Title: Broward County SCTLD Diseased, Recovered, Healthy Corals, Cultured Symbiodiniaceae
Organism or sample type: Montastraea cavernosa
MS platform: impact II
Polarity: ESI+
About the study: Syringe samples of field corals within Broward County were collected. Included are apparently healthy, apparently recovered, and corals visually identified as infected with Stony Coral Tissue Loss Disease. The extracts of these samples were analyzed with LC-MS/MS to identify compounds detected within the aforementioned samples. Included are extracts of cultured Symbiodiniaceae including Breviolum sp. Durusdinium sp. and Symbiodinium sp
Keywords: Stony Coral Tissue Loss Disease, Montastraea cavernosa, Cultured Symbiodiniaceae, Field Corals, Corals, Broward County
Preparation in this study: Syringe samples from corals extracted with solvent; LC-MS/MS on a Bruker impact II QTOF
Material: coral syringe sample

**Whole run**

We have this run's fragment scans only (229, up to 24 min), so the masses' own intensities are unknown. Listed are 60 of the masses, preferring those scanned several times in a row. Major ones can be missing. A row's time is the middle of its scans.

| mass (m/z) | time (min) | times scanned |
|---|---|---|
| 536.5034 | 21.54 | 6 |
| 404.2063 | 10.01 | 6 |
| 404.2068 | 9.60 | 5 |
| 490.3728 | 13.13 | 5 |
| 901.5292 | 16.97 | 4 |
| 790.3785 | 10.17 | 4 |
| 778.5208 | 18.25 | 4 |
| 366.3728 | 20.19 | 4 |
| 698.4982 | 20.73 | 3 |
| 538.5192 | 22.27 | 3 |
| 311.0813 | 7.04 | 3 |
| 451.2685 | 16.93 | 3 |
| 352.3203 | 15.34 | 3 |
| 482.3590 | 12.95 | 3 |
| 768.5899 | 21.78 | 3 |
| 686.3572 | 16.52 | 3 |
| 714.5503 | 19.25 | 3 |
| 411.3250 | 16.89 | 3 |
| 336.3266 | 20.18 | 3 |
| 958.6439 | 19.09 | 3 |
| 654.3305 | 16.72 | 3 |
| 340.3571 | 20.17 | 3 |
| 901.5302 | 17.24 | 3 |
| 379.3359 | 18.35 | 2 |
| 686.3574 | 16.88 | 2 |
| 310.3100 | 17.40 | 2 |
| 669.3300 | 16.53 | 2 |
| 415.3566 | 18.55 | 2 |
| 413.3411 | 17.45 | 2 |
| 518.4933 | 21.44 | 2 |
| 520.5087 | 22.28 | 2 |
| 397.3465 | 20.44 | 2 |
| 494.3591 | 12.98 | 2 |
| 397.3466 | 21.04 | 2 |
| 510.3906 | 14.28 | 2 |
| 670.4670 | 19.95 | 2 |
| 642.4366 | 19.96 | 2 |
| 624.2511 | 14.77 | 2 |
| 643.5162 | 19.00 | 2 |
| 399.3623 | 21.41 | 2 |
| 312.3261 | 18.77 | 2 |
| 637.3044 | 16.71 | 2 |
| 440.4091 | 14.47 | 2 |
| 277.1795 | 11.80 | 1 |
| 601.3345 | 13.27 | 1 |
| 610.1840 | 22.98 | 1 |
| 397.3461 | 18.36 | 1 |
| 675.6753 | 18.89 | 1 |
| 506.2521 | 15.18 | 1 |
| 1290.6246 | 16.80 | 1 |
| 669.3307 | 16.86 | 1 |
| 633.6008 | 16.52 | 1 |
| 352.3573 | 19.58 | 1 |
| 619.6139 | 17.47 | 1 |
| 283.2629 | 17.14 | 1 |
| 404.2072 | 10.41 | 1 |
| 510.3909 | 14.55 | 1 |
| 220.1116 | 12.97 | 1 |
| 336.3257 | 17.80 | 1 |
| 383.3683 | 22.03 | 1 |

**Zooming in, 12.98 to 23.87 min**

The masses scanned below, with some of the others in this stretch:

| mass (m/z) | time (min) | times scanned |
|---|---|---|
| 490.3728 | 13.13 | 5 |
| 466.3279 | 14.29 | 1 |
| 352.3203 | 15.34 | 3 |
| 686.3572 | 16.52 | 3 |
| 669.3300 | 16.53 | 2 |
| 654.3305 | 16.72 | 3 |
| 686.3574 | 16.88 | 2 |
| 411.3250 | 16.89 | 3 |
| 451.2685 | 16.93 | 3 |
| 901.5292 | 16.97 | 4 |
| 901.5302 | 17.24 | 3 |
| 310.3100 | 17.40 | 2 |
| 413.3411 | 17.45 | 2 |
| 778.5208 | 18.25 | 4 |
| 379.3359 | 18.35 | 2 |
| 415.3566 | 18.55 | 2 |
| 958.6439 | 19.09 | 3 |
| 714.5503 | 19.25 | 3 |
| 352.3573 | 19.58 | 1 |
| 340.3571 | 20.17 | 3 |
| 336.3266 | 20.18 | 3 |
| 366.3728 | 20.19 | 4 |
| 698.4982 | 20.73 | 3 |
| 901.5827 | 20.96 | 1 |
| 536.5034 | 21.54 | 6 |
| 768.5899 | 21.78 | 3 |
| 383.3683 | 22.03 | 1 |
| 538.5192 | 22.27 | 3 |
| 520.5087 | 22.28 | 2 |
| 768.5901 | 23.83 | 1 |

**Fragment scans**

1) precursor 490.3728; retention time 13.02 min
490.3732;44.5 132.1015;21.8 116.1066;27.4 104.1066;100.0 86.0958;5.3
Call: [M+H]+ of C26H51NO7; probably LDGCC 16:0, CCCCCCCCCCCCCCCC(=O)OCC(O)COC(OCC[N+](C)(C)C)C(=O)[O-] or a near isomer. (p = 0.83).
Structure candidates for C26H51NO7 [M+H]+, most likely first:
- LDGCC 16:0, CCCCCCCCCCCCCCCC(=O)OCC(O)COC(OCC[N+](C)(C)C)C(=O)[O-] 0.29
- other 0.71
Fragment ions:
- 490.3732 = C26H52NO7+ precursor
- 132.1015 = C6H14NO2+
- 116.1066 = C6H14NO+
- 104.1066 = C5H14NO+
- 86.0958 = C5H12N+

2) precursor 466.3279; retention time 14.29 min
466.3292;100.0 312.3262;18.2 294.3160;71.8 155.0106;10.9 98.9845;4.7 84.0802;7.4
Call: [M+H]+ of LPE O-18:1, C23H48NO6P; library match, given at the level the spectrum supports.
Fragment ions:
- 466.3292 = C23H49NO6P+ precursor
- 312.3262 = C20H42NO+
- 294.3160 = C20H40N+
- 155.0106 = C3H8O5P+
- 98.9845 = H4O4P+
- 84.0802 = C5H10N+

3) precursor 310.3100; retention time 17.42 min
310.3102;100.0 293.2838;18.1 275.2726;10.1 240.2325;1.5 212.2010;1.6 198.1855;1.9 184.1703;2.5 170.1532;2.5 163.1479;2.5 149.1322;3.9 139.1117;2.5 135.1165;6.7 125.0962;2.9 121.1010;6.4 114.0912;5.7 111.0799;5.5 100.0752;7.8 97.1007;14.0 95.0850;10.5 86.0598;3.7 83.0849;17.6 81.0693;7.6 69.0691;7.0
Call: Composition C20H40NO+; not identified further. (p = 1.00).
Fragment ions:
- 310.3102 = C20H40NO+ precursor
- 293.2838 = C20H37O+ (loss of NH3)
- 275.2726 = C20H35+ (loss of H2O + NH3)
- 240.2325 = C15H30NO+ (loss of C5H10)
- 212.2010 = C13H26NO+ (loss of C7H14)
- 198.1855 = C12H24NO+
- 184.1703 = C11H22NO+
- 170.1532 = C10H20NO+
- 163.1479 = C12H19+
- 149.1322 = C11H17+
- 139.1117 = C9H15O+
- 135.1165 = C10H15+
- 125.0962 = C8H13O+
- 121.1010 = C9H13+
- 114.0912 = C6H12NO+
- 111.0799 = C7H11O+
- 100.0752 = C5H10NO+
- 97.1007 = C7H13+
- 95.0850 = C7H11+
- 86.0598 = C4H8NO+
- 83.0849 = C6H11+
- 81.0693 = C6H9+
- 69.0691 = C5H9+

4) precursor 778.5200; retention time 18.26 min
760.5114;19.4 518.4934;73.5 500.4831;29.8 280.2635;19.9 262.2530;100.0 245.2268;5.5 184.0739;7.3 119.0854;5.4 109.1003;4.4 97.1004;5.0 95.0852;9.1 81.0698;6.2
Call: [M+H]+ of C40H75NO11S. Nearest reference: SHexCer 34:2;O2; the fit is partial. Compound class: sulfatide.
Fragment ions:
- 518.4934 = C34H64NO2+
- 280.2635 = C18H34NO+
- 262.2530 = C18H32N+
- 245.2268 = C18H29+

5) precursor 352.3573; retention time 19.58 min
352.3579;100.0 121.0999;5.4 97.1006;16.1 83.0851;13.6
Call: Composition C23H46NO+; not identified further. (p = 0.93).
Fragment ions:
- 352.3579 = C23H46NO+ precursor
- 121.0999 = C9H13+
- 97.1006 = C7H13+
- 83.0851 = C6H11+

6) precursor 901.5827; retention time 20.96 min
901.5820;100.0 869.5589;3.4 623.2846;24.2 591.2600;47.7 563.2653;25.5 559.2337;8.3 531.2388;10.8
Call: C56H77N4O6+; most likely C56H76N4O6 as [M+H]+. No structure assigned. (p = 0.91). Likely class: Tetrapyrroles and derivatives.
Fragment ions:
- 901.5820 = C56H77N4O6+ precursor
- 869.5589 = C55H73N4O5+ (loss of CH4O)
- 623.2846 = C36H39N4O6+
- 591.2600 = C35H35N4O5+
- 563.2653 = C34H35N4O4+
- 559.2337 = C34H31N4O4+
- 531.2388 = C33H31N4O3+

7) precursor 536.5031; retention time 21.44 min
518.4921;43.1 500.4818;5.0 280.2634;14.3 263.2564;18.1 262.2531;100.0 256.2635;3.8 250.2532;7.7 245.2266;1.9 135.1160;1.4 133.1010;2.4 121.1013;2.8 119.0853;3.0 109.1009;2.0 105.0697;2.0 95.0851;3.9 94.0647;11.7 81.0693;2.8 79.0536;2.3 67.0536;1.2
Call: C34H66NO3+; most likely C34H65NO3 as [M+H]+. No structure assigned. (p = 0.96). Likely class: Sphingolipids.
Fragment ions:
- 518.4921 = C34H64NO2+ (loss of H2O)
- 500.4818 = C34H62NO+ (loss of 2 H2O)
- 280.2634 = C18H34NO+
- 262.2531 = C18H32N+
- 250.2532 = C17H32N+
- 94.0647 = C6H8N+

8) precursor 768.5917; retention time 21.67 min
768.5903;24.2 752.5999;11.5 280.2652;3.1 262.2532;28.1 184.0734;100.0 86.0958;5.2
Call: ether phosphatidylcholine; PC O-36:4; C44H82NO7P; [M+H]+.
Fragment ions:
- 768.5903 = C44H83NO7P+ precursor
- 262.2532 = C18H32N+
- 184.0734 = C5H15NO4P+
- 86.0958 = C5H12N+

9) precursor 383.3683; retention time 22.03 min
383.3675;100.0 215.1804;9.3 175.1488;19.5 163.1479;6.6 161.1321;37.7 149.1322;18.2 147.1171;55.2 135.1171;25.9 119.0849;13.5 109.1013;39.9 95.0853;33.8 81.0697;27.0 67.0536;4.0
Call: Composition C28H47+; not identified further. (p = 1.00). Likely class: Steroids and steroid derivatives.
Fragment ions:
- 383.3675 = C28H47+ precursor
- 215.1804 = C16H23+
- 175.1488 = C13H19+
- 163.1479 = C12H19+
- 161.1321 = C12H17+
- 149.1322 = C11H17+
- 147.1171 = C11H15+
- 135.1171 = C10H15+
- 119.0849 = C9H11+
- 109.1013 = C8H13+
- 95.0853 = C7H11+
- 81.0697 = C6H9+
- 67.0536 = C5H7+

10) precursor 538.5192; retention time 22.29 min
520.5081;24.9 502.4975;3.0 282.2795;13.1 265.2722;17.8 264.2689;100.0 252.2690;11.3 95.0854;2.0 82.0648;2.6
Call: The fragments point to ceramide: Cer 18:1;O2/16:0, C34H67NO3, [M+H]+.
Fragment ions:
- 520.5081 = C34H66NO2+ (loss of H2O)
- 282.2795 = C18H36NO+
- 264.2689 = C18H34N+
- 252.2690 = C17H34N+

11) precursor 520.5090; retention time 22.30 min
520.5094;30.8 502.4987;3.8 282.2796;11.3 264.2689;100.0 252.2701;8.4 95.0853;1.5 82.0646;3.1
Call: Comes out with scan 10, and the two masses fit one molecule, C34H67NO3, as [M+H]+ there and [M+H-H2O]+ here. That would make the ion C34H66NO2+.
Fragment ions:
- 520.5094 = C34H66NO2+ precursor
- 282.2796 = C18H36NO+
- 264.2689 = C18H34N+
- 252.2701 = C17H34N+

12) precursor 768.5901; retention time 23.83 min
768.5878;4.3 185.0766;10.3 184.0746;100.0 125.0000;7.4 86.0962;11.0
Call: Composition C44H83NO7P+; not identified further. (p = 0.96). Likely class: Glycerophospholipids.
Fragment ions:
- 768.5878 = C44H83NO7P+ precursor
- 125.0000 = C2H6O4P+
- 86.0962 = C5H12N+

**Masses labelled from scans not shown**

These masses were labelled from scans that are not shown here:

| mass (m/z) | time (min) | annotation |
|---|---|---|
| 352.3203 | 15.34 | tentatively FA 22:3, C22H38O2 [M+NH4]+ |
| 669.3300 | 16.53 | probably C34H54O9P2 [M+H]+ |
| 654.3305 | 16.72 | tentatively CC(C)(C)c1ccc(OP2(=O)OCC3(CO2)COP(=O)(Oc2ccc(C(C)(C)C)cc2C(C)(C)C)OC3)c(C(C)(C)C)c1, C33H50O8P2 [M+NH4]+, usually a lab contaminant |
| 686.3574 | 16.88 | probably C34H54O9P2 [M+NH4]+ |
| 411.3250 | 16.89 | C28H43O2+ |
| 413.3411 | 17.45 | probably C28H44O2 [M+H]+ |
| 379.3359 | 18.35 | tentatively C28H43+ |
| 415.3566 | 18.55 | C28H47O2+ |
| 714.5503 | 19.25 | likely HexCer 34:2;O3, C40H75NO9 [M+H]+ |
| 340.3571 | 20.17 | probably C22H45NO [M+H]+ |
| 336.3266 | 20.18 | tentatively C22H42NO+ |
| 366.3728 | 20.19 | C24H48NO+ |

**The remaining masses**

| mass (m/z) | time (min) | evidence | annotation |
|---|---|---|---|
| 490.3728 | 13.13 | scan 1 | likely LDGCC 16:0 or an isomer, C26H51NO7 [M+H]+ |
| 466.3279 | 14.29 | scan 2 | putatively LPE O-18:1, C23H48NO6P [M+H]+ |
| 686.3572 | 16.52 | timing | probably [M+NH4]+ of the molecule that gives 669.3300 (C34H54O9P2) |
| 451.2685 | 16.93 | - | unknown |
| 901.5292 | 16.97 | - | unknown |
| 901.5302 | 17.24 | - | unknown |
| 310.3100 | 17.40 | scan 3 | C20H40NO+ |
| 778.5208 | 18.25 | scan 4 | tentatively SHexCer 34:2;O2 or an isomer, C40H75NO11S [M+H]+ |
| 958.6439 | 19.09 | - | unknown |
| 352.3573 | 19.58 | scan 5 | C23H46NO+ |
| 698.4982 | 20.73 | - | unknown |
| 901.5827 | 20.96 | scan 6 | probably C56H76N4O6 [M+H]+ |
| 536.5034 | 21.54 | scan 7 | probably C34H65NO3 [M+H]+ |
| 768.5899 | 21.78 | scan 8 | PC O-36:4, C44H82NO7P [M+H]+ |
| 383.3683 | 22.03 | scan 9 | C28H47+ |
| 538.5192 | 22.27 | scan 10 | Cer 18:1;O2/16:0, C34H67NO3 [M+H]+ |
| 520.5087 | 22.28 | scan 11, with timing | probably [M+H-H2O]+ of the molecule that gives 538.5192 (Cer 18:1;O2/16:0) |
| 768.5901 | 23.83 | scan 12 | C44H83NO7P+ |

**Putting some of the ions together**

- At 16.53 min, 2 masses probably come from one molecule, C34H54O9P2: 669.3300 [M+H]+ and 686.3572 [M+NH4]+.
- At 22.27 min, 2 masses probably come from one molecule, Cer 18:1;O2/16:0 (C34H67NO3): 538.5192 [M+H]+ and 520.5087 [M+H-H2O]+.